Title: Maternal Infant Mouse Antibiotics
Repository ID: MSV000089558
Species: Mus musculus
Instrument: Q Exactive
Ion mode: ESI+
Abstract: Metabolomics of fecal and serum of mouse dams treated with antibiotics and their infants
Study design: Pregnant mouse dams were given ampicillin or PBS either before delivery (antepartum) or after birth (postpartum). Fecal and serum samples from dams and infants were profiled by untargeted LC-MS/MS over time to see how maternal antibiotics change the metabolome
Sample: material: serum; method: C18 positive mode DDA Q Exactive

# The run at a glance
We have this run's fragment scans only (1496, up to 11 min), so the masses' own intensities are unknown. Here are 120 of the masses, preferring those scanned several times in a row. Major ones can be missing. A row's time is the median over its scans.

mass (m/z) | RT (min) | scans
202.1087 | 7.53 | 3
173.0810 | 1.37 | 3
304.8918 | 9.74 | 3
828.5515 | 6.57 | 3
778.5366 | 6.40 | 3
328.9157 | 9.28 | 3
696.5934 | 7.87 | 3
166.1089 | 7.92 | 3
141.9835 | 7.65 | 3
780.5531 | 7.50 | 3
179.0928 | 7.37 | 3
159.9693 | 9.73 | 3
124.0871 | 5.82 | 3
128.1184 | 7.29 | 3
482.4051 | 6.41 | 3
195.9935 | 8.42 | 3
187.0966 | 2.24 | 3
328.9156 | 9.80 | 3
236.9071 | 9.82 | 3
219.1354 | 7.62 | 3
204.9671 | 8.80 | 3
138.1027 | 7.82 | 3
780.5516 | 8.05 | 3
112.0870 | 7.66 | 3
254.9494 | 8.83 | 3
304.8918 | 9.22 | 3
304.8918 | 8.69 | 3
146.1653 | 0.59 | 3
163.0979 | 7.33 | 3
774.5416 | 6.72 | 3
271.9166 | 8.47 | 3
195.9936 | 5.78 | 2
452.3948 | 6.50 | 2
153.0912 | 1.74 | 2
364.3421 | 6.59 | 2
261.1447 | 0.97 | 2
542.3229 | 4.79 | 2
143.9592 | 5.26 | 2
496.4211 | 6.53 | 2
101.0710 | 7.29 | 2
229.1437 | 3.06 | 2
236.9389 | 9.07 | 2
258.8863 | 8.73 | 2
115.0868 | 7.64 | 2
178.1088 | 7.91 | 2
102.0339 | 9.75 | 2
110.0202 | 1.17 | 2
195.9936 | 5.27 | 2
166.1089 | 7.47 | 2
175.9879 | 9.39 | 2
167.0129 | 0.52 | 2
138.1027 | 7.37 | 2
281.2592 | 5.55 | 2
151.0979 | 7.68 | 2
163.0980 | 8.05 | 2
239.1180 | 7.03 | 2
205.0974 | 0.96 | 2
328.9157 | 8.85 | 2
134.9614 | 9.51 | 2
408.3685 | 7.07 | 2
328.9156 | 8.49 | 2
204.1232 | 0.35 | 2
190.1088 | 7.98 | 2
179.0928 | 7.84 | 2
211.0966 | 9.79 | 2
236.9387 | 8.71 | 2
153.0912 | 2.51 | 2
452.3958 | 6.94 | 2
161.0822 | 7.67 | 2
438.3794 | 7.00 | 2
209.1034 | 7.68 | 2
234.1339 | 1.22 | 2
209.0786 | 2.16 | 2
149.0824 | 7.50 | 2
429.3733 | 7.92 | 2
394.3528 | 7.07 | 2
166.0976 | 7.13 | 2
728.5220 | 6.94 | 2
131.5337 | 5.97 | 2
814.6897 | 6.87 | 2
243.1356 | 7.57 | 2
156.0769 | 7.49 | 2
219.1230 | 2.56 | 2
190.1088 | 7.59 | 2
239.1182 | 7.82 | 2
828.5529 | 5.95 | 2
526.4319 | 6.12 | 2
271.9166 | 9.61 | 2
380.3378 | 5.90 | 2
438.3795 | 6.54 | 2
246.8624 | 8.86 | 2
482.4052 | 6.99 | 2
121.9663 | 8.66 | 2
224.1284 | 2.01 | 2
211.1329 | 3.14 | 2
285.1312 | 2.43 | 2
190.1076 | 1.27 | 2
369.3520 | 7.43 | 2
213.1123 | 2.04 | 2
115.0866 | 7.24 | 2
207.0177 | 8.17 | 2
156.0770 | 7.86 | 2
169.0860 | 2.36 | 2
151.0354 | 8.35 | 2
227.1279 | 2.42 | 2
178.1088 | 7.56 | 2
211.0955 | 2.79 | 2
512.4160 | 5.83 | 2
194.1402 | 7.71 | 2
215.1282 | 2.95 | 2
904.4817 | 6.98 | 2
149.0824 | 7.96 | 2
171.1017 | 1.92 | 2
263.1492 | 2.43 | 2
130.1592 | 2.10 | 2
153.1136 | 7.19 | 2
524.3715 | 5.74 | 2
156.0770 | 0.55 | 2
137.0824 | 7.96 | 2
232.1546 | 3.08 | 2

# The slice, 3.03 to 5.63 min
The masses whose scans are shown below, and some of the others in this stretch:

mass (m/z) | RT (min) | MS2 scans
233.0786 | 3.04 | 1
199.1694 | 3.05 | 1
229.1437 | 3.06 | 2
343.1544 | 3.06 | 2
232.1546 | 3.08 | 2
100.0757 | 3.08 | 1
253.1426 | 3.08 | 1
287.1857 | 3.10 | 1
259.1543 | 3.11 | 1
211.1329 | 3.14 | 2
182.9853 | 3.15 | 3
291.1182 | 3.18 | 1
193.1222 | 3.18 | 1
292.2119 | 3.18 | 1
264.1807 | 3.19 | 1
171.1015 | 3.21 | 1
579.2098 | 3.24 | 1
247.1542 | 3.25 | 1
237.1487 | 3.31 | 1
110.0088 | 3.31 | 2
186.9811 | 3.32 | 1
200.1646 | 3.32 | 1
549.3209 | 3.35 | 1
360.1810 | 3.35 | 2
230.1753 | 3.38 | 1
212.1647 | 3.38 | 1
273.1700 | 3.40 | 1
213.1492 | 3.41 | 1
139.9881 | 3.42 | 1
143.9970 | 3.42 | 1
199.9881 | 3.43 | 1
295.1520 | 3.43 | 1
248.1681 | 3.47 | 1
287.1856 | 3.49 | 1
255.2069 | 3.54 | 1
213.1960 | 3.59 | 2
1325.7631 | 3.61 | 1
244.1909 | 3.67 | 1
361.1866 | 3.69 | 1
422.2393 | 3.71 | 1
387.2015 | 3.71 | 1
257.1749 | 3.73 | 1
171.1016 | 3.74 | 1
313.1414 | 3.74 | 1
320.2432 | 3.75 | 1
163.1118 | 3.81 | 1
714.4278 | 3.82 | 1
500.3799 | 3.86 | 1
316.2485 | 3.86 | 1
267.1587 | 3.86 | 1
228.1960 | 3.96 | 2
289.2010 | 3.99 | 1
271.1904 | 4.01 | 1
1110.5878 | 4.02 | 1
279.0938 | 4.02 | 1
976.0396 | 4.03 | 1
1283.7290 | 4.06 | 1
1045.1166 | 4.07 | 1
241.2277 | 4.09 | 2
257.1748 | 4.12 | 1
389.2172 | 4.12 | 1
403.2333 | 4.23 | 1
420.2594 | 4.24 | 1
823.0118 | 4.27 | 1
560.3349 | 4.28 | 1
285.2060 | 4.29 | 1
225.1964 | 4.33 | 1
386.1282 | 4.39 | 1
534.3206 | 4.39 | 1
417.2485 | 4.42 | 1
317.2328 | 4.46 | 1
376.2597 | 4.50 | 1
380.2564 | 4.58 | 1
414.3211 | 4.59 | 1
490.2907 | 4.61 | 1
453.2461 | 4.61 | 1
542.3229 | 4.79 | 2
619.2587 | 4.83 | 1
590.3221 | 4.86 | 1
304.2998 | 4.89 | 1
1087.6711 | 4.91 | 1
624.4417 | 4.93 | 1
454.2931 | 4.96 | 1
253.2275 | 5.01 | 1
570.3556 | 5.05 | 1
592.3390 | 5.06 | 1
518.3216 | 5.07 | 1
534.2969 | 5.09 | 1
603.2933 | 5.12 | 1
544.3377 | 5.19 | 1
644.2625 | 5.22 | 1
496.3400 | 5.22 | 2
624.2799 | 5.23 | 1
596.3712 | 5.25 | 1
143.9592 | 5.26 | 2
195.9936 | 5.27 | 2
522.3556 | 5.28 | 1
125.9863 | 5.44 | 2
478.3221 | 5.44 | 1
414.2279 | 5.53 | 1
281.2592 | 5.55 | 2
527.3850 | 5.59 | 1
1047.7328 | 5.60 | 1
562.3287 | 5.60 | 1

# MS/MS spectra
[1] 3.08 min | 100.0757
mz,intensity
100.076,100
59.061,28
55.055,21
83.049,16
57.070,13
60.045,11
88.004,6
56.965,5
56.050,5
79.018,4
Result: Likely formula C5H9NO ([M+H]+, ion C5H10NO+).
Possible structures for C5H9NO [M+H]+ (probability):
2-methylbut-2-enamide, CC=C(C)C(N)=O (0.17)
other (0.83)
Peak assignments:
m/z 55.055 C4H7+ loss of CH3NO
m/z 56.050 C3H6N+ loss of C2H4O
m/z 57.070 C4H9+ loss of HNCO
m/z 60.045 C2H6NO+ loss of C3H4
m/z 83.049 C5H7O+ loss of NH3
m/z 100.076 C5H10NO+ precursor

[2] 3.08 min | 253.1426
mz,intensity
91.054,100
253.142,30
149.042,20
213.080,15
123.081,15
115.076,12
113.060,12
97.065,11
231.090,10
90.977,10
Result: By mass alone: 123.081 C8H11O+, 115.076 C6H11O2+, 113.060 C6H9O2+, 97.065 C6H9O+, 91.054 C7H7+. Commonly read as 91.054 (benzyl or tropylium), though other structures fit.

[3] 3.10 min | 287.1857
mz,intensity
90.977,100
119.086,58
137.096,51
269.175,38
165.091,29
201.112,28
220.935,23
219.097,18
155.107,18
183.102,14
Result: Likely formula C15H26O5 ([M+H]+, ion C15H27O5+).
Peak assignments:
m/z 119.086 C9H11+
m/z 137.096 C9H13O+
m/z 155.107 C9H15O2+
m/z 183.102 C10H15O3+
m/z 201.112 C10H17O4+ loss of C5H10O
m/z 269.175 C15H25O4+ loss of H2O

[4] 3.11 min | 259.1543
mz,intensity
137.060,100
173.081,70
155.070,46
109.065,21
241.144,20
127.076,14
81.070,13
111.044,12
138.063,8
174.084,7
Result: Likely formula C13H22O5 ([M+H]+, ion C13H23O5+).
Peak assignments:
m/z 81.070 C6H9+
m/z 109.065 C7H9O+
m/z 111.044 C6H7O2+
m/z 127.076 C7H11O2+
m/z 137.060 C8H9O2+
m/z 155.070 C8H11O3+
m/z 173.081 C8H13O4+ loss of C5H10O
m/z 241.144 C13H21O4+ loss of H2O

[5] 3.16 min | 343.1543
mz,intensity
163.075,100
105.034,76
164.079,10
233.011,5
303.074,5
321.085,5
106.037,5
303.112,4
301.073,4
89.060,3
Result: Tentatively Di(propylene glycol) dibenzoate, CC(COCC(C)OC(=O)c1ccccc1)OC(=O)c1ccccc1 (C20H22O5, [M+H]+). Likely class: Benzene and substituted derivatives. This scan alone may not settle the call.
Possible structures for C20H22O5 [M+H]+ (probability):
Di(propylene glycol) dibenzoate, CC(COCC(C)OC(=O)c1ccccc1)OC(=O)c1ccccc1 (0.52)
2-(2-benzoyloxypropoxy)propyl benzoate, CC(COC(=O)c1ccccc1)OCC(C)OC(=O)c1ccccc1 (0.19)
3-(3-benzoyloxypropoxy)propyl benzoate, O=C(OCCCOCCCOC(=O)c1ccccc1)c1ccccc1 (0.08)
1-(1-benzoyloxypropoxy)propyl benzoate, CCC(OC(=O)c1ccccc1)OC(CC)OC(=O)c1ccccc1 (0.04)
2-(1-benzoyloxypropan-2-yloxy)propyl benzoate, CC(COC(=O)c1ccccc1)OC(C)COC(=O)c1ccccc1 (0.04)
other (0.13)
Peak assignments:
m/z 105.034 C7H5O+
m/z 163.075 C10H11O2+

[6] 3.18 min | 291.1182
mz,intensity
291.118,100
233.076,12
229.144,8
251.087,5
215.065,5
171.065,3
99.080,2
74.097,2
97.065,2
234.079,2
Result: By mass alone: 171.065 C8H11O4+, 99.080 C6H11O+, 97.065 C6H9O+, 74.097 C4H12N+.

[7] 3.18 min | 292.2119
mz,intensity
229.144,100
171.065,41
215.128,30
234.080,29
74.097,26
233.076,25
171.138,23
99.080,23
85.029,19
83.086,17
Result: Tentative composition C14H30NO5+. This scan alone may not settle the call.
Peak assignments:
m/z 74.097 C4H12N+
m/z 83.086 C6H11+
m/z 85.029 C4H5O2+
m/z 99.080 C6H11O+
m/z 171.138 C10H19O2+
m/z 215.128 C11H19O4+
m/z 229.144 C12H21O4+

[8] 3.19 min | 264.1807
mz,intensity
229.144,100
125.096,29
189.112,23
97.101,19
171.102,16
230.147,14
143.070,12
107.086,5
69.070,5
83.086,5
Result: [M+NH4]+ of C12H22O5; a weak lead is 9-(3-hydroxypropoxy)-9-oxononanoic acid, O=C(O)CCCCCCCC(=O)OCCCO or something close to it.
Possible structures for C12H22O5 [M+NH4]+ (probability):
9-(3-hydroxypropoxy)-9-oxononanoic acid, O=C(O)CCCCCCCC(=O)OCCCO (0.31)
9-(2-hydroxypropoxy)-9-oxononanoic acid, CC(O)COC(=O)CCCCCCCC(=O)O (0.19)
other (0.50)
Peak assignments:
m/z 69.070 C5H9+
m/z 83.086 C6H11+
m/z 97.101 C7H13+
m/z 107.086 C8H11+
m/z 125.096 C8H13O+
m/z 143.070 C7H11O3+
m/z 171.102 C9H15O3+
m/z 189.112 C9H17O4+ loss of C3H9NO
m/z 229.144 C12H21O4+ loss of H2O + NH3

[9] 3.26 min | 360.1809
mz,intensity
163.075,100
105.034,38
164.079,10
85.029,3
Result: Tentatively Di(propylene glycol) dibenzoate, CC(COCC(C)OC(=O)c1ccccc1)OC(=O)c1ccccc1 (C20H22O5, [M+NH4]+). Likely class: Benzene and substituted derivatives.
Possible structures for C20H22O5 [M+NH4]+ (probability):
Di(propylene glycol) dibenzoate, CC(COCC(C)OC(=O)c1ccccc1)OC(=O)c1ccccc1 (0.63)
2-(2-benzoyloxypropoxy)propyl benzoate, CC(COC(=O)c1ccccc1)OCC(C)OC(=O)c1ccccc1 (0.14)
2-(1-benzoyloxypropan-2-yloxy)propyl benzoate, CC(COC(=O)c1ccccc1)OC(C)COC(=O)c1ccccc1 (0.06)
3-(3-benzoyloxypropoxy)propyl benzoate, O=C(OCCCOCCCOC(=O)c1ccccc1)c1ccccc1 (0.04)
other (0.13)
Peak assignments:
m/z 105.034 C7H5O+
m/z 163.075 C10H11O2+

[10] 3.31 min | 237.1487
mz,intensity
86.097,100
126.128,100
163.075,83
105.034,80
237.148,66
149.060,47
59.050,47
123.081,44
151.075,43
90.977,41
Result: By mass alone: 151.075 C9H11O2+, 126.128 C8H16N+, 123.081 C8H11O+, 86.097 C5H12N+, 59.050 C3H7O+. Commonly read as 86.097 (leucine or isoleucine immonium), though other structures fit.

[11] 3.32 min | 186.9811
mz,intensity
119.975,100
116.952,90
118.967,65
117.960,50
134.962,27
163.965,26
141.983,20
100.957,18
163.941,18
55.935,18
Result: Likely inorganic or metal-containing ion.

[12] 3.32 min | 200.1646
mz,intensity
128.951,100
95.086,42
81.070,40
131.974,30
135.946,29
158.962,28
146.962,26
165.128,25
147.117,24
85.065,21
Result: The ion is C11H22NO2+. Much of the strong signal is not assigned to this ion.

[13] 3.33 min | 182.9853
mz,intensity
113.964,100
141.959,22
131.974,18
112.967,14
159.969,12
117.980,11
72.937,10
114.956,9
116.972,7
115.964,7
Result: Likely inorganic or metal-containing ion.

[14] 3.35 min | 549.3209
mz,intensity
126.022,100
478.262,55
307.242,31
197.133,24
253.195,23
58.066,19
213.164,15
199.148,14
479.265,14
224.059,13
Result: Likely formula C26H45NO8S ([M+NH4]+, ion C26H49N2O8S+). Likely class: Steroids and steroid derivatives.
Possible structures for C26H45NO8S [M+NH4]+ (probability):
CC(CC(O)C(=O)NCCS(=O)(=O)O)C1CCC2C3C(O)CC4CC(O)CCC4(C)C3CC(O)C12C (0.11)
CC(CC(O)C(=O)NCCS(=O)(=O)O)C1CC(O)C2C3C(O)CC4CC(O)CCC4(C)C3CCC12C (0.03)
other (0.86)
Peak assignments:
m/z 58.066 C3H8N+
m/z 126.022 C2H8NO3S+
m/z 197.133 C15H17+
m/z 199.148 C15H19+
m/z 213.164 C16H21+
m/z 224.059 C7H14NO5S+
m/z 253.195 C19H25+
m/z 478.262 C26H40NO5S+

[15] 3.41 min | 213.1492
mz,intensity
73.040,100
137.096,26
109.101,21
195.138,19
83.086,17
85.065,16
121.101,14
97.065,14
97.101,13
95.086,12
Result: Likely formula C12H20O3 ([M+H]+, ion C12H21O3+).
Peak assignments:
m/z 83.086 C6H11+
m/z 85.065 C5H9O+
m/z 95.086 C7H11+
m/z 97.065 C6H9O+
m/z 97.101 C7H13+
m/z 109.101 C8H13+
m/z 121.101 C9H13+ loss of C3H8O3
m/z 137.096 C9H13O+ loss of C3H8O2
m/z 195.138 C12H19O2+ loss of H2O

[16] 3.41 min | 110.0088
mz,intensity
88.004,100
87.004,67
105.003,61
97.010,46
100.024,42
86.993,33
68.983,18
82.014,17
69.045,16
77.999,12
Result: Likely magnesium adduct ion: MgC3H4NO2+. This scan alone may not settle the call.

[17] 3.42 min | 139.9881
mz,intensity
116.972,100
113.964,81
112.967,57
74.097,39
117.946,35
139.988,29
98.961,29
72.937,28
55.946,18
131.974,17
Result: Likely inorganic or metal-containing ion.

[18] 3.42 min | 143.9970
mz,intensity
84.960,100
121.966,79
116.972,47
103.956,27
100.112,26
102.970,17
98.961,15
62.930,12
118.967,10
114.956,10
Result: Likely inorganic or metal-containing ion.

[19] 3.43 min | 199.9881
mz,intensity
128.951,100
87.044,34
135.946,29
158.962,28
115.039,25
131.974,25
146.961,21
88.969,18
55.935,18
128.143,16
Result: Likely inorganic or metal-containing ion.

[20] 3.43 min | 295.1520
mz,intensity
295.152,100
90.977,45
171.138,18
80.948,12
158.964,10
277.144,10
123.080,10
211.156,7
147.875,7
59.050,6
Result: Tentative composition C14H24NaO5+. This ion alone may not settle the call.

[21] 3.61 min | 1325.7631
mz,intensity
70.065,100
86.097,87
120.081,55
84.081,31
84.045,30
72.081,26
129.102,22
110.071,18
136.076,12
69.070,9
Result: By mass alone: 136.076 C8H10NO+, 129.102 C6H13N2O+, 120.081 C8H10N+, 110.071 C5H8N3+, 86.097 C5H12N+, 84.081 C5H10N+, 84.045 C4H6NO+, 72.081 C4H10N+, 70.065 C4H8N+, 69.070 C5H9+. Commonly read as 120.081 (phenylalanine immonium), 110.071 (histidine immonium), 86.097 (leucine or isoleucine immonium), though other structures fit.

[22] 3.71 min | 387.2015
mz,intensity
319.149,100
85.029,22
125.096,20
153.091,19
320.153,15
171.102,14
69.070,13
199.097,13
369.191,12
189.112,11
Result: Tentative composition C19H31O8+. This ion alone may not settle the call.
Peak assignments:
m/z 69.070 C5H9+
m/z 85.029 C4H5O2+
m/z 125.096 C8H13O+
m/z 153.091 C9H13O2+
m/z 171.102 C9H15O3+
m/z 189.112 C9H17O4+
m/z 199.097 C10H15O4+
m/z 369.191 C19H29O7+ loss of H2O

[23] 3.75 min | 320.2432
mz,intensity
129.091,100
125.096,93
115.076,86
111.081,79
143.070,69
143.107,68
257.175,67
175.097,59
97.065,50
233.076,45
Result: Tentative composition C16H34NO5+.
Peak assignments:
m/z 97.065 C6H9O+
m/z 111.081 C7H11O+
m/z 115.076 C6H11O2+
m/z 125.096 C8H13O+
m/z 129.091 C7H13O2+
m/z 143.070 C7H11O3+
m/z 143.107 C8H15O2+
m/z 175.097 C8H15O4+
m/z 257.175 C14H25O4+

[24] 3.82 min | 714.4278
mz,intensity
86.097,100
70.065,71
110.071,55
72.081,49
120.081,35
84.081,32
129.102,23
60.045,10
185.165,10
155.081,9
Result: By mass alone: 155.081 C7H11N2O2+, 129.102 C6H13N2O+, 120.081 C8H10N+, 110.071 C5H8N3+, 86.097 C5H12N+, 84.081 C5H10N+, 72.081 C4H10N+, 70.065 C4H8N+, 60.045 C2H6NO+. Commonly read as 120.081 (phenylalanine immonium), 110.071 (histidine immonium), 86.097 (leucine or isoleucine immonium), though other structures fit.

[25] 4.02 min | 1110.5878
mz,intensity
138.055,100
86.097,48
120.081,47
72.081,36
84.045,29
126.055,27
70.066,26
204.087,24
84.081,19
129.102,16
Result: By mass alone: 138.055 C7H8NO2+, 129.102 C6H13N2O+, 126.055 C6H8NO2+, 120.081 C8H10N+, 86.097 C5H12N+, 84.081 C5H10N+, 84.045 C4H6NO+, 72.081 C4H10N+, 70.066 C4H8N+. Commonly read as 120.081 (phenylalanine immonium), 86.097 (leucine or isoleucine immonium), 84.081 (lysine or pipecolate immonium), though other structures fit.

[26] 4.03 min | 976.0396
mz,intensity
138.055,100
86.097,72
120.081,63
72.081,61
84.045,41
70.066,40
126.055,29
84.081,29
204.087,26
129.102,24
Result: By mass alone: 138.055 C7H8NO2+, 129.102 C6H13N2O+, 126.055 C6H8NO2+, 120.081 C8H10N+, 86.097 C5H12N+, 84.081 C5H10N+, 84.045 C4H6NO+, 72.081 C4H10N+, 70.066 C4H8N+. Commonly read as 120.081 (phenylalanine immonium), 86.097 (leucine or isoleucine immonium), 84.081 (lysine or pipecolate immonium), though other structures fit.

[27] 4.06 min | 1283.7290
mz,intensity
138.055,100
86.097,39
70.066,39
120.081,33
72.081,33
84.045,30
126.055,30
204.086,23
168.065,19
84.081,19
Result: By mass alone: 168.065 C8H10NO3+, 138.055 C7H8NO2+, 126.055 C6H8NO2+, 120.081 C8H10N+, 86.097 C5H12N+, 84.081 C5H10N+, 84.045 C4H6NO+, 72.081 C4H10N+, 70.066 C4H8N+. Commonly read as 120.081 (phenylalanine immonium), 86.097 (leucine or isoleucine immonium), 84.081 (lysine or pipecolate immonium), though other structures fit.

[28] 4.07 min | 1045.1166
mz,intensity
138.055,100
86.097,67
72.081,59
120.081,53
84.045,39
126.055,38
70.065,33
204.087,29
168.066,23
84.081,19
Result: By mass alone: 168.066 C8H10NO3+, 138.055 C7H8NO2+, 126.055 C6H8NO2+, 120.081 C8H10N+, 86.097 C5H12N+, 84.081 C5H10N+, 84.045 C4H6NO+, 72.081 C4H10N+, 70.065 C4H8N+. Commonly read as 120.081 (phenylalanine immonium), 86.097 (leucine or isoleucine immonium), 84.081 (lysine or pipecolate immonium), though other structures fit.

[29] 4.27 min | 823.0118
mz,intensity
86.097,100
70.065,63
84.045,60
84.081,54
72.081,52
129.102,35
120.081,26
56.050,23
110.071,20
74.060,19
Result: By mass alone: 129.102 C6H13N2O+, 120.081 C8H10N+, 110.071 C5H8N3+, 86.097 C5H12N+, 84.081 C5H10N+, 84.045 C4H6NO+, 74.060 C3H8NO+, 72.081 C4H10N+, 70.065 C4H8N+, 56.050 C3H6N+. Commonly read as 120.081 (phenylalanine immonium), 110.071 (histidine immonium), 86.097 (leucine or isoleucine immonium), though other structures fit.

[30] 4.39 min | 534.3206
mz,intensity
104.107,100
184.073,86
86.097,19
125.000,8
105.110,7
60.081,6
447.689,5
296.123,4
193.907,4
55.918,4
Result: Likely the lipid PC 18:2 (C26H48NO8P, [M+H]+).
Peak assignments:
m/z 60.081 C3H10N+
m/z 86.097 C5H12N+
m/z 104.107 C5H14NO+
m/z 125.000 C2H6O4P+
m/z 184.073 C5H15NO4P+

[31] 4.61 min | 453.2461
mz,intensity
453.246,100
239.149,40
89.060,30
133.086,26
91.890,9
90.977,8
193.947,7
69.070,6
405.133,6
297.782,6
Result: Likely formula C22H38O8 ([M+Na]+, ion C22H38NaO8+). This ion alone may not settle the call.
Peak assignments:
m/z 69.070 C5H9+
m/z 89.060 C4H9O2+
m/z 133.086 C6H13O3+
m/z 239.149 C10H23O6+
m/z 453.246 C22H38NaO8+ precursor

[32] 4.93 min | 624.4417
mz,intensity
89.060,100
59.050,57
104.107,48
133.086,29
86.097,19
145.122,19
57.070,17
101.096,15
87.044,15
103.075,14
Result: By mass alone: 145.122 C8H17O2+, 133.086 C6H13O3+, 104.107 C5H14NO+, 103.075 C5H11O2+, 101.096 C6H13O+, 89.060 C4H9O2+, 87.044 C4H7O2+, 86.097 C5H12N+, 57.070 C4H9+. Commonly read as 133.086 (polyethylene glycol unit), 104.107 (choline), 89.060 (polyethylene glycol unit), though other structures fit.

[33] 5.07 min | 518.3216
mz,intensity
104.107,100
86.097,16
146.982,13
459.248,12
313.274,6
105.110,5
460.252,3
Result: [M+Na]+ of LPC 16:0, C24H50NO7P; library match, given at the level the spectrum supports. (lysophosphatidylcholine).
Peak assignments:
m/z 86.097 C5H12N+
m/z 104.107 C5H14NO+
m/z 146.982 C2H5NaO4P+
m/z 313.274 C19H37O3+
m/z 459.248 C21H41NaO7P+ loss of C3H9N

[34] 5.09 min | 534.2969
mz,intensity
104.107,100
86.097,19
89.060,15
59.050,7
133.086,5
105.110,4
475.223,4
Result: Elutes with scan 33, and the two masses fit one molecule, C24H50NO7P, as [M+Na]+ there and [M+K]+ here. Likely the lipid LPC 16:0 (C24H50NO7P, [M+K]+).
Peak assignments:
m/z 59.050 C3H7O+
m/z 86.097 C5H12N+
m/z 104.107 C5H14NO+

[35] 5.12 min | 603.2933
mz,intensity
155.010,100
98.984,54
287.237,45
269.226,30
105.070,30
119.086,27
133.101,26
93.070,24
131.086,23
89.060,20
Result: By mass alone: 133.101 C10H13+, 131.086 C10H11+, 119.086 C9H11+, 105.070 C8H9+, 93.070 C7H9+, 89.060 C4H9O2+. Commonly read as 89.060 (polyethylene glycol unit), though other structures fit.

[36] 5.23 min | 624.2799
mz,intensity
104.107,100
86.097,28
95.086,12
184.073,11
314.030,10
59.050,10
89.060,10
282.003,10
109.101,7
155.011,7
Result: By mass alone: 109.101 C8H13+, 104.107 C5H14NO+, 95.086 C7H11+, 89.060 C4H9O2+, 86.097 C5H12N+, 59.050 C3H7O+. Commonly read as 104.107 (choline), though other structures fit. Tentative formulas, best first: C34H42NO10+, score 0.15; C27H47NO13P+, score 0.08.

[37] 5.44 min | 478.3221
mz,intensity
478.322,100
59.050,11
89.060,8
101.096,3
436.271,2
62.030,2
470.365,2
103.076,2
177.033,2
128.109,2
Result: By mass alone: 103.076 C5H11O2+, 101.096 C6H13O+, 89.060 C4H9O2+, 59.050 C3H7O+. Commonly read as 89.060 (polyethylene glycol unit), though other structures fit.

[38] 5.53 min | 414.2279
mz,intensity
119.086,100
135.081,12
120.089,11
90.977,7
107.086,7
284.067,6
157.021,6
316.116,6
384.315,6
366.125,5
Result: Likely formula C24H28O5 ([M+NH4]+, ion C24H32NO5+).
Peak assignments:
m/z 107.086 C8H11+
m/z 119.086 C9H11+
m/z 135.081 C9H11O+

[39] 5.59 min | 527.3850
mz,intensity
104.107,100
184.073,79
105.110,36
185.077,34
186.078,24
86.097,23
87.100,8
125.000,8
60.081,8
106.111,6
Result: By mass alone: 104.107 C5H14NO+, 86.097 C5H12N+, 60.081 C3H10N+. Commonly read as 104.107 (choline), though other structures fit.

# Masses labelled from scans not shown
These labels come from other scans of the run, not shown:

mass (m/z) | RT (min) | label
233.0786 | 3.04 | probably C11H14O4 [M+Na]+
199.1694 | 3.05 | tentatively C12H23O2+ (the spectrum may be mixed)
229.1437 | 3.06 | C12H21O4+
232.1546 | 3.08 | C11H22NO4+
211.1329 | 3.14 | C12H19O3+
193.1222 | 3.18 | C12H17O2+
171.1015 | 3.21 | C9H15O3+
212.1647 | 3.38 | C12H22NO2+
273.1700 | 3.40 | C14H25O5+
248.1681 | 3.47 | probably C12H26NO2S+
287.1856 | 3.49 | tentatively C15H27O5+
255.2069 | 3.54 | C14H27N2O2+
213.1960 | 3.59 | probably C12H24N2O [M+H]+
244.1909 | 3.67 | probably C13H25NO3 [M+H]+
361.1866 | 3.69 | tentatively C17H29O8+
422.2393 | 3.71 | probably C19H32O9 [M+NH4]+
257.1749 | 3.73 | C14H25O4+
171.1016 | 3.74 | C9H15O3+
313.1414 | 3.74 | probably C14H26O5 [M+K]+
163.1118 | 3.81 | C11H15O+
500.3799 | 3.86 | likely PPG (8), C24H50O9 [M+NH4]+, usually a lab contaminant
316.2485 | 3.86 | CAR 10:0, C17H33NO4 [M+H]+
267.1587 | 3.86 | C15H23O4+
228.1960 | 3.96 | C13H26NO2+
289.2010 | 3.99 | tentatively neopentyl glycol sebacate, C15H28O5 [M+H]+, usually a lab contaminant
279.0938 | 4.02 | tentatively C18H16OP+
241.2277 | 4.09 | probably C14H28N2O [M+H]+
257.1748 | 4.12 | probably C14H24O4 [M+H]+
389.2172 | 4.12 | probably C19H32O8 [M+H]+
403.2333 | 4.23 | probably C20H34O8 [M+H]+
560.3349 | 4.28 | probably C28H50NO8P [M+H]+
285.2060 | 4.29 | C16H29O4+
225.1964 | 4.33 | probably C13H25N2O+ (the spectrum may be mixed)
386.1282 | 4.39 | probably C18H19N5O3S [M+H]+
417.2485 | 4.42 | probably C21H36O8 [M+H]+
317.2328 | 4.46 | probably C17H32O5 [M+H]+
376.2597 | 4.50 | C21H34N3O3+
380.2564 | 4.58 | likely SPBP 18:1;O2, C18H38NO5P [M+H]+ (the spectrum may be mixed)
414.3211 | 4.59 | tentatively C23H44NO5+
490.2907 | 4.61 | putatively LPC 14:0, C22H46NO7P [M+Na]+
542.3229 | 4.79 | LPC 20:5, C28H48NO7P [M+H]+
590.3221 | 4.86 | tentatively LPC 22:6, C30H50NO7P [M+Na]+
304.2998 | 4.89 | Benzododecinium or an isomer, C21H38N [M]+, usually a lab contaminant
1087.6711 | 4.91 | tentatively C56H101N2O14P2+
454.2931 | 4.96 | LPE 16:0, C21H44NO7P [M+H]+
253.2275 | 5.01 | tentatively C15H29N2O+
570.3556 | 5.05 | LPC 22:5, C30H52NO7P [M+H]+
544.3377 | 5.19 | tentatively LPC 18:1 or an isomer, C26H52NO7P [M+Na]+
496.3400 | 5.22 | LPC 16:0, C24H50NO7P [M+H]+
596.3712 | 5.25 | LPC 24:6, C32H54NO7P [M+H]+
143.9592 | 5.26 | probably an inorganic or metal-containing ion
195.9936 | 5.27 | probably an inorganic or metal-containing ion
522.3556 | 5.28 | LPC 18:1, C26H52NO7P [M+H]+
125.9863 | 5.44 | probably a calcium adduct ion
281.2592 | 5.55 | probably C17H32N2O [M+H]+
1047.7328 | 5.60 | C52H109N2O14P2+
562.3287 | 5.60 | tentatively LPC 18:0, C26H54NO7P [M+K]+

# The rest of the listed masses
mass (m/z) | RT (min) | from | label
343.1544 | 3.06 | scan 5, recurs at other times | tentatively Di(propylene glycol) dibenzoate, C20H22O5 [M+H]+, usually a lab contaminant (perhaps background, or a peak's tail)
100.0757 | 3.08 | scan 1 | probably C5H9NO [M+H]+
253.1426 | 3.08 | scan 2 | unlabelled
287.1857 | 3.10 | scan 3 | probably C15H26O5 [M+H]+
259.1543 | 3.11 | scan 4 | probably C13H22O5 [M+H]+
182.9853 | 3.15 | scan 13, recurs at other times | probably an inorganic or metal-containing ion (perhaps background, or a peak's tail)
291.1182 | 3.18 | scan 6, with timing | probably [M+2Na-H]+ of the molecule that gives 264.1807 (tentatively 9-(3-hydroxypropoxy)-9-oxononanoic acid or an isomer), usually a lab contaminant
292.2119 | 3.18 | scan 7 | tentatively C14H30NO5+
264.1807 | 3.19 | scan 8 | tentatively 9-(3-hydroxypropoxy)-9-oxononanoic acid or an isomer, C12H22O5 [M+NH4]+, usually a lab contaminant
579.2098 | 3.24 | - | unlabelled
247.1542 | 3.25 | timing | probably [M+H]+ of the molecule that gives 264.1807 (tentatively 9-(3-hydroxypropoxy)-9-oxononanoic acid or an isomer), usually a lab contaminant
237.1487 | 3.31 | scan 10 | unlabelled
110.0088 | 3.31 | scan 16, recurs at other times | probably a magnesium adduct ion (perhaps background, or a peak's tail)
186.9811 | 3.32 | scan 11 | probably an inorganic or metal-containing ion
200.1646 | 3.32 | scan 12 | probably C11H22NO2+ (the spectrum may be mixed)
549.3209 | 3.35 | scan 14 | probably C26H45NO8S [M+NH4]+
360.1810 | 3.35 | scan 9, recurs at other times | tentatively Di(propylene glycol) dibenzoate, C20H22O5 [M+NH4]+, usually a lab contaminant (perhaps background, or a peak's tail)
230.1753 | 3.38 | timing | probably [M+NH4]+ of the molecule that gives 213.1492 (C12H20O3)
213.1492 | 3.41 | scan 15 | probably C12H20O3 [M+H]+
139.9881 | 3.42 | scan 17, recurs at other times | probably an inorganic or metal-containing ion (perhaps background, or a peak's tail)
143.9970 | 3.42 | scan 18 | probably an inorganic or metal-containing ion
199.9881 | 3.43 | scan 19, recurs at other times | probably an inorganic or metal-containing ion (perhaps background, or a peak's tail)
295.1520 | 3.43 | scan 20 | tentatively C14H24NaO5+
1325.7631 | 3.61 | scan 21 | unlabelled
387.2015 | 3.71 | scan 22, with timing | probably [M+H-H2O]+ of the molecule that gives 422.2393 (C19H32O9)
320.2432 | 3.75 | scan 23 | tentatively C16H34NO5+
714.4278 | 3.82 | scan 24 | unlabelled
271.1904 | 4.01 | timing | probably [M+H-H2O]+ of the molecule that gives 289.2010 (tentatively neopentyl glycol sebacate), usually a lab contaminant
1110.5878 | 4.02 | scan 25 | unlabelled
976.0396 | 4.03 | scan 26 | unlabelled
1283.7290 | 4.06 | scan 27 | unlabelled
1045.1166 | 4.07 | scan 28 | unlabelled
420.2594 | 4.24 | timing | probably [M+NH4]+ of the molecule that gives 403.2333 (C20H34O8)
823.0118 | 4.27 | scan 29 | unlabelled
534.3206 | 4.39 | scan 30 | likely PC 18:2, C26H48NO8P [M+H]+
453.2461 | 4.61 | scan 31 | probably C22H38O8 [M+Na]+
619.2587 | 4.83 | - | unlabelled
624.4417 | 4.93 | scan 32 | unlabelled
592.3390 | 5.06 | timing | probably [M+Na]+ of the molecule that gives 570.3556 (LPC 22:5)
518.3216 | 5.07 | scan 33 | putatively LPC 16:0, C24H50NO7P [M+Na]+
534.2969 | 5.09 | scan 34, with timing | probably [M+K]+ of the molecule that gives 518.3216 (putatively LPC 16:0)
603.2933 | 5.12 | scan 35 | unlabelled
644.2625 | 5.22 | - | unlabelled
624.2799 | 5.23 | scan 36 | unlabelled
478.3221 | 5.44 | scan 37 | unlabelled
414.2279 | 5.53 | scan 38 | probably C24H28O5 [M+NH4]+
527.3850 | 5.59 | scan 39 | unlabelled

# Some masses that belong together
- At 3.19 min, 3 masses probably come from one molecule, tentatively 9-(3-hydroxypropoxy)-9-oxononanoic acid or an isomer (C12H22O5), usually a lab contaminant: 264.1807 [M+NH4]+, 247.1542 [M+H]+ and 291.1182 [M+2Na-H]+.
- At 3.41 min, 2 masses probably come from one molecule, C12H20O3: 213.1492 [M+H]+ and 230.1753 [M+NH4]+.
- At 3.71 min, 2 masses probably come from one molecule, C19H32O9: 422.2393 [M+NH4]+ and 387.2015 [M+H-H2O]+.
- At 3.99 min, 2 masses probably come from one molecule, tentatively neopentyl glycol sebacate (C15H28O5), usually a lab contaminant: 289.2010 [M+H]+ and 271.1904 [M+H-H2O]+.
- At 4.23 min, 2 masses probably come from one molecule, C20H34O8: 403.2333 [M+H]+ and 420.2594 [M+NH4]+.
- At 5.05 min, 2 masses probably come from one molecule, LPC 22:5 (C30H52NO7P): 570.3556 [M+H]+ and 592.3390 [M+Na]+.
- At 5.07 min, 2 masses probably come from one molecule, putatively LPC 16:0 (C24H50NO7P): 518.3216 [M+Na]+ and 534.2969 [M+K]+.